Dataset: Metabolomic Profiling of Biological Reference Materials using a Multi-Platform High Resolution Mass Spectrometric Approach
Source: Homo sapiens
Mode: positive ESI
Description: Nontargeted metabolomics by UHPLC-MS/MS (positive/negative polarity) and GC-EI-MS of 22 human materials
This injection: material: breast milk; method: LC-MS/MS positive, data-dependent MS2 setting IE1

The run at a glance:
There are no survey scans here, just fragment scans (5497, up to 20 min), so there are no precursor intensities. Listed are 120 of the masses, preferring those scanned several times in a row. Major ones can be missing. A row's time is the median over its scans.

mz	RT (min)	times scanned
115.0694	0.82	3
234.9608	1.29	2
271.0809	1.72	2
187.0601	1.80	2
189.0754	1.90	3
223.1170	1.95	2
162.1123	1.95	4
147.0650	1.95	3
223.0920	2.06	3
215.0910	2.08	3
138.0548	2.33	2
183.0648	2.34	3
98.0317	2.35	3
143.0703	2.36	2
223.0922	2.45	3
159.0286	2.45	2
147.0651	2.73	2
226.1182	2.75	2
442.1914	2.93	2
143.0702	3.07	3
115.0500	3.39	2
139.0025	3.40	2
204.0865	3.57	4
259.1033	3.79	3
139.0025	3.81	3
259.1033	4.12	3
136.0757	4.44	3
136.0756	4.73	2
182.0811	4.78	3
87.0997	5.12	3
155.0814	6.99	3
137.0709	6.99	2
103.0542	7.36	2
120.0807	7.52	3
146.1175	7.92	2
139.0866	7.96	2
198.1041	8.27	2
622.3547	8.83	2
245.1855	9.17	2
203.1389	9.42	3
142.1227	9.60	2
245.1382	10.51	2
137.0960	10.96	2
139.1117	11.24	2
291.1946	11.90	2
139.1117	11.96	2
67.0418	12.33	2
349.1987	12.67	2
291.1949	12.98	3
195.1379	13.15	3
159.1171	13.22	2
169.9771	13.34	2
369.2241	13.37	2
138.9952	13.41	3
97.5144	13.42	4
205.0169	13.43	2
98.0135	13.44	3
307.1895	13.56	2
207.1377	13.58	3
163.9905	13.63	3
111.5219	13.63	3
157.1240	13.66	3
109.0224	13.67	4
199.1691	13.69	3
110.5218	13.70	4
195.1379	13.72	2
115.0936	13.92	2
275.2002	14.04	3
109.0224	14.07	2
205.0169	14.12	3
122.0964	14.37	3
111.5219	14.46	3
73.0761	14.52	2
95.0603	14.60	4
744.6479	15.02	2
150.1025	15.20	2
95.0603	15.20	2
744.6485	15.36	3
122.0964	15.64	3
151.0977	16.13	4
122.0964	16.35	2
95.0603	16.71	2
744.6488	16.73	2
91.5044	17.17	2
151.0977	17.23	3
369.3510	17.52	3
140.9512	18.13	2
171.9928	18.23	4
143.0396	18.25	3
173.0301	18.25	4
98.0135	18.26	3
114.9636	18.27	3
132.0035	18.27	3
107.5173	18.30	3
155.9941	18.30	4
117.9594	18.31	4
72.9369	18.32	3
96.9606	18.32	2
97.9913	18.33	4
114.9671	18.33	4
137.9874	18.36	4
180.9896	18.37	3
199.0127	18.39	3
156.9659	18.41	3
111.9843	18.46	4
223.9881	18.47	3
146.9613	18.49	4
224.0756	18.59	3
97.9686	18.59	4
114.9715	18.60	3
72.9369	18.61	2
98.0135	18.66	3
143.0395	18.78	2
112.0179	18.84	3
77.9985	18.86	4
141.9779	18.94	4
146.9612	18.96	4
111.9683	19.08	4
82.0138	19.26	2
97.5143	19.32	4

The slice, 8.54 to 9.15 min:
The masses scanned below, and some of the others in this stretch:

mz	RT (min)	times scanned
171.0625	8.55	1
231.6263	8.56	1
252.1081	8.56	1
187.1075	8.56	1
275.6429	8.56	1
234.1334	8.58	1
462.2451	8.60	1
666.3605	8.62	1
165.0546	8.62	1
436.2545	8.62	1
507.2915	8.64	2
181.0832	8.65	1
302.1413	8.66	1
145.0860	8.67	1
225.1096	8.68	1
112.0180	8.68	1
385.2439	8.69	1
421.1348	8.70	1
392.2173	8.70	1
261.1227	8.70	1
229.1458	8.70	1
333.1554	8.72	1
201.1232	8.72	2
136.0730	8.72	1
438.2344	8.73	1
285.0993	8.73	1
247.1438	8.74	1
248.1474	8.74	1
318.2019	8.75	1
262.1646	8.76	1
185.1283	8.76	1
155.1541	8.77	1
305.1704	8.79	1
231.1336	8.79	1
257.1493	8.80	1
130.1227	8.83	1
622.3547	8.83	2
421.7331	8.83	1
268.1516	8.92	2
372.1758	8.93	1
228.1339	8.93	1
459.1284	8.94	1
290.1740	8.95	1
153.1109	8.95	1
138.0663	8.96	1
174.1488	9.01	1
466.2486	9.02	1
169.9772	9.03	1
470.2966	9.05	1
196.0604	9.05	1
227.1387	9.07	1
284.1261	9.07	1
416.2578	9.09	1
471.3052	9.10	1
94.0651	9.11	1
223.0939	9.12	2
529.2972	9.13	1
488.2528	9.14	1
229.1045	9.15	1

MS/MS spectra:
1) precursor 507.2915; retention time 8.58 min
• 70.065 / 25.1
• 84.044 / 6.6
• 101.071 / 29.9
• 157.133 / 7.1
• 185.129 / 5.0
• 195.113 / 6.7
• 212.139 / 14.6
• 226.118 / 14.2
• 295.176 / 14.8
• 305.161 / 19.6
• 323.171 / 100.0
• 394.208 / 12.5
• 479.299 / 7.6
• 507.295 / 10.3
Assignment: Likely formula C24H38N6O6 ([M+H]+, ion C24H39N6O6+). (p = 0.98). Class: Carboxylic acids and derivatives.
Peaks:
  507.295 precursor
  479.299 C23H39N6O5+
  394.208 C18H28N5O5+
  323.171 C15H23N4O4+
  305.161 C15H21N4O3+
  295.176 C14H23N4O3+
  226.118 C10H16N3O3+
  212.139 C10H18N3O2+
  195.113 C10H15N2O2+
  185.129 C9H17N2O2+
  157.133 C8H17N2O+
  101.071 C4H9N2O+
  84.044 C4H6NO+
  70.065 C4H8N+

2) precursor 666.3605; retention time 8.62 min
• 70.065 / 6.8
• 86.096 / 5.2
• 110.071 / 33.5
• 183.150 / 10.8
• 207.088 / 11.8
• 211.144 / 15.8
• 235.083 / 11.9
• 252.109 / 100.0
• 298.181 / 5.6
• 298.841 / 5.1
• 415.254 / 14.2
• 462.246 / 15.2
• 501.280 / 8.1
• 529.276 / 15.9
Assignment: By mass alone: 110.071 C5H8N3+, 86.096 C5H12N+, 70.065 C4H8N+.

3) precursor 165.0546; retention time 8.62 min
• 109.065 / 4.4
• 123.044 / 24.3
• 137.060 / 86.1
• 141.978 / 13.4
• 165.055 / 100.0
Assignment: Composition C9H9O3+; not identified further. (p = 1.00).
Peaks:
  165.055 precursor
  137.060 C8H9O2+
  123.044 C7H7O2+
  109.065 C7H9O+

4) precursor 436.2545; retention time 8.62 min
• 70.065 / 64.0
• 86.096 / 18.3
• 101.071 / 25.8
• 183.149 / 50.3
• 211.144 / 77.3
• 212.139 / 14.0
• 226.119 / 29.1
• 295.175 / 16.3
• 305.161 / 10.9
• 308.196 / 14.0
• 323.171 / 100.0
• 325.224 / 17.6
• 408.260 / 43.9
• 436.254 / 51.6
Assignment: Likely formula C21H33N5O5 ([M+H]+, ion C21H34N5O5+). (p = 1.00). Class: Carboxylic acids and derivatives.
Peaks:
  436.254 precursor
  408.260 C20H34N5O4+
  325.224 C16H29N4O3+
  323.171 C15H23N4O4+
  308.196 C16H26N3O3+
  305.161 C15H21N4O3+
  295.175 C14H23N4O3+
  226.119 C10H16N3O3+
  212.139 C10H18N3O2+
  211.144 C11H19N2O2+
  183.149 C10H19N2O+
  101.071 C4H9N2O+
  86.096 C5H12N+
  70.065 C4H8N+

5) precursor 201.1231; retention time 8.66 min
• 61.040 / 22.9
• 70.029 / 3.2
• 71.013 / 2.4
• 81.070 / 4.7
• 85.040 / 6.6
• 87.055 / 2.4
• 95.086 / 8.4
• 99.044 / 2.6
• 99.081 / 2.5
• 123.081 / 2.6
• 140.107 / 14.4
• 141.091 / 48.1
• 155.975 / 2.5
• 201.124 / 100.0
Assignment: Composition C9H17N2O3+; not identified further. (p = 0.99).
Peaks:
  201.124 precursor
  141.091 C8H13O2+
  140.107 C8H14NO+
  123.081 C8H11O+
  99.081 C6H11O+
  99.044 C5H7O2+
  95.086 C7H11+
  87.055 C3H7N2O+
  85.040 C3H5N2O+
  81.070 C6H9+
  71.013 C3H3O2+
  70.029 C3H4NO+

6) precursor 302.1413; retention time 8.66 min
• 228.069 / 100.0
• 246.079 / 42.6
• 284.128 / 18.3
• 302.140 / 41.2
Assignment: Likely Sulfonterol, CC(C)(C)NCC(O)c1ccc(O)c(CS(C)(=O)=O)c1 or a close isomer (C14H23NO4S, [M+H]+). (p = 0.70). Class: Benzene and substituted derivatives.
Peaks:
  302.140 precursor
  246.079 C10H16NO4S+
  228.069 C10H14NO3S+
Structure candidates for C14H23NO4S [M+H]+, most likely first:
  Sulfonterol, CC(C)(C)NCC(O)c1ccc(O)c(CS(C)(=O)=O)c1 (0.47)
  CC(NC(C)(C)C)C(O)c1ccc(O)c(S(C)(=O)=O)c1 (in silico) (0.06)
  something else (0.47)

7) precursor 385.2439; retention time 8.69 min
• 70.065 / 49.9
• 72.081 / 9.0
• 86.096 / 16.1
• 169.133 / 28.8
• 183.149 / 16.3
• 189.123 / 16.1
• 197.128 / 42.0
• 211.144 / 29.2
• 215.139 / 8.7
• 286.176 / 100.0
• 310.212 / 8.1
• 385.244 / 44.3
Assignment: Likely formula C18H32N4O5 ([M+H]+, ion C18H33N4O5+). (p = 0.99). Class: Polypeptides.
Peaks:
  385.244 precursor
  310.212 C16H28N3O3+
  286.176 C13H24N3O4+
  215.139 C10H19N2O3+
  211.144 C11H19N2O2+
  197.128 C10H17N2O2+
  189.123 C8H17N2O3+
  183.149 C10H19N2O+
  169.133 C9H17N2O+
  86.096 C5H12N+
  72.081 C4H10N+
  70.065 C4H8N+
Structure candidates for C18H32N4O5 [M+H]+, most likely first:
  CC(C)CC(NC(=O)C1CCCN1C(=O)C(N)C(C)C)C(=O)NCC(=O)O (in silico) (0.14)
  CCC(C)C(NC(=O)C1CCCN1C(=O)C(N)C(C)C)C(=O)NCC(=O)O (in silico) (0.05)
  something else (0.81)

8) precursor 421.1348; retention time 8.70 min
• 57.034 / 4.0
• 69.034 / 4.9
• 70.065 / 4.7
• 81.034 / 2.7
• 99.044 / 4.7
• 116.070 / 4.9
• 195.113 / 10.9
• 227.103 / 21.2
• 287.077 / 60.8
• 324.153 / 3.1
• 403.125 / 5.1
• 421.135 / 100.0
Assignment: [M+H]+ of C18H20N4O8; best candidate, uncertain: Cc1cc2nc3c(=O)[nH]c(=O)nc-3n(CC(O)C(O)C(O)CO)c2cc1CC(=O)O. (p = 0.66). Class: Pteridines and derivatives.
Peaks:
  421.135 precursor
  403.125 C18H19N4O7+
  287.077 C13H11N4O4+
  227.103 C10H15N2O4+
  195.113 C10H15N2O2+
  116.070 C5H10NO2+
  99.044 C5H7O2+
  81.034 C5H5O+
  70.065 C4H8N+
  69.034 C4H5O+
  57.034 C3H5O+
Structure candidates for C18H20N4O8 [M+H]+, most likely first:
  Cc1cc2nc3c(=O)[nH]c(=O)nc-3n(CC(O)C(O)C(O)CO)c2cc1CC(=O)O (0.66)
  Cn1c(=O)nc2n(CC(O)C(O)C(O)CO)c3cc4c(cc3nc-2c1=O)OCCO4 (0.09)
  Cc1cc2nc3c(=O)n(C(=O)O)c(=O)nc-3n(CC(O)C(O)C(O)CO)c2cc1C (0.04)
  something else (0.21)

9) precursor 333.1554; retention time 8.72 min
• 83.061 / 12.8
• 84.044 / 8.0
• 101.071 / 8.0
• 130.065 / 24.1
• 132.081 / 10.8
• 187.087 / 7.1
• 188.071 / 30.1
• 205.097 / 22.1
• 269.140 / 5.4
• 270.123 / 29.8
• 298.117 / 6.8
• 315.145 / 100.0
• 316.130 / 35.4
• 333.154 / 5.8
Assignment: [M+H]+ of C16H20N4O4; a weak lead is Glutaminyl-tryptophan, NC(=O)CCC(N)C(=O)NC(Cc1c[nH]c2ccccc12)C(=O)O or something close to it. (p = 0.63). Class: Carboxylic acids and derivatives.
Peaks:
  333.154 precursor
  316.130 C16H18N3O4+
  315.145 C16H19N4O3+
  270.123 C15H16N3O2+
  269.140 C15H17N4O+
  205.097 C11H13N2O2+
  188.071 C11H10NO2+
  187.087 C11H11N2O+
  132.081 C9H10N+
  130.065 C9H8N+
  101.071 C4H9N2O+
  84.044 C4H6NO+
  83.061 C4H7N2+

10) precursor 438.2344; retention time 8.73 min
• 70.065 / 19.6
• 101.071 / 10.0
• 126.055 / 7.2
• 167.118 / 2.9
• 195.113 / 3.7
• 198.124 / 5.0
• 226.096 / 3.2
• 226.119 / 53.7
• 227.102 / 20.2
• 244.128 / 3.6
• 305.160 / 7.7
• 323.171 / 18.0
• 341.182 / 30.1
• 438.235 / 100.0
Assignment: Likely formula C20H31N5O6 ([M+H]+, ion C20H32N5O6+). (p = 0.96). Class: Polypeptides.
Peaks:
  438.235 precursor
  341.182 C15H25N4O5+
  323.171 C15H23N4O4+
  305.160 C15H21N4O3+
  244.128 C10H18N3O4+
  227.102 C10H15N2O4+
  226.119 C10H16N3O3+
  198.124 C9H16N3O2+
  195.113 C10H15N2O2+
  167.118 C9H15N2O+
  126.055 C6H8NO2+
  101.071 C4H9N2O+
  70.065 C4H8N+
Structure candidates for C20H31N5O6 [M+H]+, most likely first:
  NC(=O)CCC(NC(=O)C1CCCN1C(=O)C1CCCN1)C(=O)N1CCCC1C(=O)O (in silico) (0.22)
  something else (0.78)

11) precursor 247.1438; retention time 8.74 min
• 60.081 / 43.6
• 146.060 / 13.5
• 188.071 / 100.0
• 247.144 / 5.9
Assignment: C14H19N2O2, seen as [M]+; assigned to Hypaphorine, C[N+](C)(C)C(Cc1c[nH]c2ccccc12)C(=O)O. (p = 0.90). Class: Carboxylic acids and derivatives.
Peaks:
  247.144 precursor
  188.071 C11H10NO2+ from *C(Cc1c[nH]c2ccccc12)C(=O)O
  146.060 C9H8NO+
  60.081 C3H10N+ protonated trimethylamine
Structure candidates for C14H19N2O2 [M]+, most likely first:
  Hypaphorine, C[N+](C)(C)C(Cc1c[nH]c2ccccc12)C(=O)O (0.90)
  something else (0.10)

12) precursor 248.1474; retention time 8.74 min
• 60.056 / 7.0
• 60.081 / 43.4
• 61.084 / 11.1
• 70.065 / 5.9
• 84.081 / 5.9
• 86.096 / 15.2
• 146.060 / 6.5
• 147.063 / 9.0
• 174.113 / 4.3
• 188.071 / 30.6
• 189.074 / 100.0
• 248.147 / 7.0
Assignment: Composition C14H19N2O2+; not identified further. What was isolated is the M+1 isotope of that ion.

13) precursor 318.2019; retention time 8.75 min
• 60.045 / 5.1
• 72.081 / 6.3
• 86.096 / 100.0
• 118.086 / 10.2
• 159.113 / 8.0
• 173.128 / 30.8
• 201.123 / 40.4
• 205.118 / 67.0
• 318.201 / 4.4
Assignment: Likely formula C14H27N3O5 ([M+H]+, ion C14H28N3O5+). (p = 1.00). Class: Polypeptides.
Peaks:
  318.201 precursor
  205.118 C8H17N2O4+
  201.123 C9H17N2O3+
  173.128 C8H17N2O2+
  159.113 C7H15N2O2+
  118.086 C5H12NO2+
  86.096 C5H12N+
  72.081 C4H10N+
  60.045 C2H6NO+
Structure candidates for C14H27N3O5 [M+H]+, most likely first:
  Ile-Ser-Val, CCC(C)C(N)C(=O)NC(CO)C(=O)NC(C(=O)O)C(C)C (0.44)
  something else (0.56)

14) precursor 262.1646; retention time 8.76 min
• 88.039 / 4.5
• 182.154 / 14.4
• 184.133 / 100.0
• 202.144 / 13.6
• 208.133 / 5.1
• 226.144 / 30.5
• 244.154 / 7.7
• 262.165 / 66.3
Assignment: Likely formula C12H23NO5 ([M+H]+, ion C12H24NO5+). (p = 0.98).
Peaks:
  262.165 precursor
  244.154 C12H22NO4+
  226.144 C12H20NO3+
  208.133 C12H18NO2+
  202.144 C10H20NO3+
  184.133 C10H18NO2+
  182.154 C11H20NO+
  88.039 C3H6NO2+

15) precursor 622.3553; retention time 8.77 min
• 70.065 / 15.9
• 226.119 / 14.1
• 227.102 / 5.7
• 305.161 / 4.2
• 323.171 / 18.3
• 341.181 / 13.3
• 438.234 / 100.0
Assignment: Tentative formulas, best first: C28H52N3O12+ 0.10. By mass alone: 70.065 C4H8N+.

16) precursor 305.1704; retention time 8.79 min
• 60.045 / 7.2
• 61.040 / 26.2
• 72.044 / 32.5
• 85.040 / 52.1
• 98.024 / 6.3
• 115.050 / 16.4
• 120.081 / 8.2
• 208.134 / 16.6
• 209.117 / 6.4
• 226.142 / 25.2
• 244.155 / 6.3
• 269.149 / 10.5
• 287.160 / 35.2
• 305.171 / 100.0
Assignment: Composition C13H25N2O6+; not identified further. (p = 0.95).
Peaks:
  305.171 precursor
  287.160 C13H23N2O5+
  269.149 C13H21N2O4+
  244.155 C12H22NO4+
  209.117 C12H17O3+
  208.134 C12H18NO2+
  120.081 C8H10N+
  115.050 C4H7N2O2+
  98.024 C4H4NO2+
  85.040 C3H5N2O+
  72.044 C3H6NO+
  60.045 C2H6NO+

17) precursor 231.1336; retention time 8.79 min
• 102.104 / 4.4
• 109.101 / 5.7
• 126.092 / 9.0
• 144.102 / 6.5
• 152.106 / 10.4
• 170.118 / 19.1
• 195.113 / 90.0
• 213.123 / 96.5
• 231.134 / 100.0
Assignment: Likely formula C10H18N2O4 ([M+H]+, ion C10H19N2O4+). (p = 0.92).
Peaks:
  231.134 precursor
  213.123 C10H17N2O3+
  195.113 C10H15N2O2+
  170.118 C9H16NO2+
  152.106 C9H14NO+
  144.102 C7H14NO2+
  126.092 C7H12NO+
  109.101 C8H13+

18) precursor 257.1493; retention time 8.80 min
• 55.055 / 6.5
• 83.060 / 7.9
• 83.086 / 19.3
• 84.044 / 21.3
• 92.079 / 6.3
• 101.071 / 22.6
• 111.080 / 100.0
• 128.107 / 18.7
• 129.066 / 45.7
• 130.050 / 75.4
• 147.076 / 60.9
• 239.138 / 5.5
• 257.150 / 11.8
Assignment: Likely formula C12H20N2O4 ([M+H]+, ion C12H21N2O4+). (p = 0.74). Class: Carboxylic acids and derivatives.
Peaks:
  257.150 precursor
  239.138 C12H19N2O3+
  147.076 C5H11N2O3+
  130.050 C5H8NO3+
  129.066 C5H9N2O2+
  128.107 C7H14NO+
  111.080 C7H11O+
  101.071 C4H9N2O+
  84.044 C4H6NO+
  83.086 C6H11+
  83.060 C4H7N2+
  55.055 C4H7+
Structure candidates for C12H20N2O4 [M+H]+, most likely first:
  N(2)-[(2E)-3-methylhex-2-enoyl]-glutamine, CCCC(C)=CC(=O)NC(CCC(N)=O)C(=O)O (0.17)
  5-amino-2-(hept-2-enoylamino)-5-oxopentanoic acid, CCCCC=CC(=O)NC(CCC(N)=O)C(=O)O (in silico) (0.06)
  something else (0.77)

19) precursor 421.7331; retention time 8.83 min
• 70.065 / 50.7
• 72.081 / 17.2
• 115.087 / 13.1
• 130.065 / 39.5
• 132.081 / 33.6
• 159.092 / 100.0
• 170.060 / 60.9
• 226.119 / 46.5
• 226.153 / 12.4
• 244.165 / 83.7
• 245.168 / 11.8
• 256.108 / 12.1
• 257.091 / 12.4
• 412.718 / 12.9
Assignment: By mass alone: 159.092 C10H11N2+, 132.081 C9H10N+, 130.065 C9H8N+, 115.087 C5H11N2O+, 72.081 C4H10N+, 70.065 C4H8N+.

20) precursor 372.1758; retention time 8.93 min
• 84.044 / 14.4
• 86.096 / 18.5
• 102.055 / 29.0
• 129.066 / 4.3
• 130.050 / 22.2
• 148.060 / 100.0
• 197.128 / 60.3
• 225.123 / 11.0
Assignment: Likely formula C16H25N3O7 ([M+H]+, ion C16H26N3O7+). (p = 0.93). Class: Polypeptides.
Peaks:
  225.123 C11H17N2O3+
  197.128 C10H17N2O2+
  148.060 C5H10NO4+
  130.050 C5H8NO3+
  129.066 C5H9N2O2+
  102.055 C4H8NO2+
  86.096 C5H12N+
  84.044 C4H6NO+
Structure candidates, most likely first:
  CC(C)CC(NC(=O)C1CCC(=O)N1)C(=O)NC(CCC(=O)O)C(=O)O as [M+H]+ (in silico) (0.15)
  Glu-Leu-Glu, CC(C)CC(NC(=O)C(N)CCC(=O)O)C(=O)NC(CCC(=O)O)C(=O)O as [M+H-H2O]+ (0.10)
  something else (0.75)

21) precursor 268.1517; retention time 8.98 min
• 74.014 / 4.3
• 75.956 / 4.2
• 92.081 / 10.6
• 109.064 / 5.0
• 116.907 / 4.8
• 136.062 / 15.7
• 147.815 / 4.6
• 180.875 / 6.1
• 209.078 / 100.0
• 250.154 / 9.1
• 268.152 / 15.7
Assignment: Tentatively the lipid CAR 5:0 (C12H23NO4, [M+Na]+). (p = 0.51).
Peaks:
  268.152 precursor
  209.078 C9H14NaO4+
  109.064 C7H9O+

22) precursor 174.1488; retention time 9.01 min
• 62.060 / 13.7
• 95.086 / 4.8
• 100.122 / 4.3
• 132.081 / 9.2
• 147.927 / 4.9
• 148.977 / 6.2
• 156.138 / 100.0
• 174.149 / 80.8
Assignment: Likely formula C9H19NO2 ([M+H]+, ion C9H20NO2+). (p = 0.91).
Peaks:
  174.149 precursor
  156.138 C9H18NO+
  95.086 C7H11+
  62.060 C2H8NO+

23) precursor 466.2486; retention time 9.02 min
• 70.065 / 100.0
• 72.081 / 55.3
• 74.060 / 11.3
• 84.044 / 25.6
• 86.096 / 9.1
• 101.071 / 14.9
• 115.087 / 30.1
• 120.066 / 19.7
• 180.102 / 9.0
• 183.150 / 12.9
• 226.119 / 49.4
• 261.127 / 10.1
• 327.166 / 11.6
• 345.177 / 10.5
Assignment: By mass alone: 120.066 C4H10NO3+, 115.087 C5H11N2O+, 101.071 C4H9N2O+, 86.096 C5H12N+, 84.044 C4H6NO+, 74.060 C3H8NO+, 72.081 C4H10N+, 70.065 C4H8N+.

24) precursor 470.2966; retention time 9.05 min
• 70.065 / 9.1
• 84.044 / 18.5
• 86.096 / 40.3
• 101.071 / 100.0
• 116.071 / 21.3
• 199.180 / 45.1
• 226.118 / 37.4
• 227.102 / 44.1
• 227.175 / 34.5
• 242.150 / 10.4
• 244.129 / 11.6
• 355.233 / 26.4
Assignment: Likely formula C22H39N5O6 ([M+H]+, ion C22H40N5O6+). (p = 0.98).
Peaks:
  355.233 C17H31N4O4+
  244.129 C10H18N3O4+
  242.150 C11H20N3O3+
  227.175 C12H23N2O2+
  227.102 C10H15N2O4+
  226.118 C10H16N3O3+
  199.180 C11H23N2O+
  116.071 C5H10NO2+
  101.071 C4H9N2O+
  86.096 C5H12N+
  84.044 C4H6NO+
  70.065 C4H8N+

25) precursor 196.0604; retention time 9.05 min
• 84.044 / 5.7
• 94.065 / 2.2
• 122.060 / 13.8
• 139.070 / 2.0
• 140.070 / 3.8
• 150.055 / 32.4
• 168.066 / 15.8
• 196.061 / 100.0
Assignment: Composition C9H10NO4+; not identified further. (p = 1.00).
Peaks:
  196.061 precursor
  168.066 C8H10NO3+
  150.055 C8H8NO2+
  140.070 C7H10NO2+
  122.060 C7H8NO+
  94.065 C6H8N+
  84.044 C4H6NO+

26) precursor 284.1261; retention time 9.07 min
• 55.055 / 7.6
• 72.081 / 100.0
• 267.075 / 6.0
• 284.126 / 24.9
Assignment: Tentative formulas, best first: C10H23NO6P+ 0.10. By mass alone: 72.081 C4H10N+, 55.055 C4H7+.

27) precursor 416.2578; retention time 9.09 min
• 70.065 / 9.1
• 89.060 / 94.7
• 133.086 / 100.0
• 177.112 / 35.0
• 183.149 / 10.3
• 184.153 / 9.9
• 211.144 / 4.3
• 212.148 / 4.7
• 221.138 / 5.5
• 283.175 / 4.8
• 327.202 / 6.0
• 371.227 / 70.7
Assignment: By mass alone: 133.086 C6H13O3+, 89.060 C4H9O2+, 70.065 C4H8N+.

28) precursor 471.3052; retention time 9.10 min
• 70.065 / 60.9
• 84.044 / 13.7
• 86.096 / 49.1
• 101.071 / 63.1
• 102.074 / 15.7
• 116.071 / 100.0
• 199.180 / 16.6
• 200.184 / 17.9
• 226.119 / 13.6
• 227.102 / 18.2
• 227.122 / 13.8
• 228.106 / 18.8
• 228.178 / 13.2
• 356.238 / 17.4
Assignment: By mass alone: 116.071 C5H10NO2+, 101.071 C4H9N2O+, 86.096 C5H12N+, 84.044 C4H6NO+, 70.065 C4H8N+.

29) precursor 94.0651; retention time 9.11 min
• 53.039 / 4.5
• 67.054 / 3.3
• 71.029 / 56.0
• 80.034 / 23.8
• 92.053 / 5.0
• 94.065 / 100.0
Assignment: Tentative composition C6H8N+. May be an in-source fragment.

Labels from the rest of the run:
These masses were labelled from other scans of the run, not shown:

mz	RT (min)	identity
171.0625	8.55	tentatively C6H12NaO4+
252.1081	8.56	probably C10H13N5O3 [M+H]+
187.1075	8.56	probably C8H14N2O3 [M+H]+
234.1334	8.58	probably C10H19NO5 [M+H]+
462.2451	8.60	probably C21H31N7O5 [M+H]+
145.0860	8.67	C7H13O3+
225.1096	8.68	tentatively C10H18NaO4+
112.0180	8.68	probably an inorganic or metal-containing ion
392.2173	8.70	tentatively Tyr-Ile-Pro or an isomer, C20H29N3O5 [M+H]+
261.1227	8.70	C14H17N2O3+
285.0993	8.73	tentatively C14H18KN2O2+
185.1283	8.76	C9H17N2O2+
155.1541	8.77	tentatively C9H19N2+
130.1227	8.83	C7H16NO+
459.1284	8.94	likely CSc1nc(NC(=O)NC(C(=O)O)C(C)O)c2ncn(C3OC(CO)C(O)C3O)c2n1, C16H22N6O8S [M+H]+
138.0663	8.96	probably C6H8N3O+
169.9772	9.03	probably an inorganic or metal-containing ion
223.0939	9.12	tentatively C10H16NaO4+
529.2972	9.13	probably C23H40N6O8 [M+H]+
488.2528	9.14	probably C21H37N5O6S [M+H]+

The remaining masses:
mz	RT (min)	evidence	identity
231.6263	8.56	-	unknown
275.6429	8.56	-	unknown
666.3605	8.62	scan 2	unknown
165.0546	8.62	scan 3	C9H9O3+
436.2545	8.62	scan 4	probably C21H33N5O5 [M+H]+
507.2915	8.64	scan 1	probably C24H38N6O6 [M+H]+
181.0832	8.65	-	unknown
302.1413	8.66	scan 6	likely Sulfonterol or an isomer, C14H23NO4S [M+H]+
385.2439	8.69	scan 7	probably C18H32N4O5 [M+H]+
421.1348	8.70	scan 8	tentatively Cc1cc2nc3c(=O)[nH]c(=O)nc-3n(CC(O)C(O)C(O)CO)c2cc1CC(=O)O, C18H20N4O8 [M+H]+
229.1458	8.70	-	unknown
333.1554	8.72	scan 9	tentatively Glutaminyl-tryptophan or an isomer, C16H20N4O4 [M+H]+
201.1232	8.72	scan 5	C9H17N2O3+
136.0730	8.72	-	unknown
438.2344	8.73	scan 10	probably C20H31N5O6 [M+H]+
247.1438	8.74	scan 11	Hypaphorine, C14H19N2O2 [M]+
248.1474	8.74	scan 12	perhaps an isotope peak of C14H19N2O2+
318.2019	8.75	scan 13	probably C14H27N3O5 [M+H]+
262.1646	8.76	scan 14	probably C12H23NO5 [M+H]+
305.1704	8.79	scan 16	C13H25N2O6+
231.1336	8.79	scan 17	probably C10H18N2O4 [M+H]+
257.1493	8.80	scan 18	probably C12H20N2O4 [M+H]+
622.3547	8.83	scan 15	unknown
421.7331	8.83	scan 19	unknown
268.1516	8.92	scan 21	tentatively CAR 5:0, C12H23NO4 [M+Na]+
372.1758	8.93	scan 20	probably C16H25N3O7 [M+H]+
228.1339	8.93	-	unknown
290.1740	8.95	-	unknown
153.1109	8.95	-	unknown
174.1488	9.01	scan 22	probably C9H19NO2 [M+H]+
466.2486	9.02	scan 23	unknown
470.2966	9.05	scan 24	probably C22H39N5O6 [M+H]+
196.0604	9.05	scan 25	C9H10NO4+
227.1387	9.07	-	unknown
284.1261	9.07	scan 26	unknown
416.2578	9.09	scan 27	unknown
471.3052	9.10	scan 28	unknown
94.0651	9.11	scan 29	tentatively C6H8N+
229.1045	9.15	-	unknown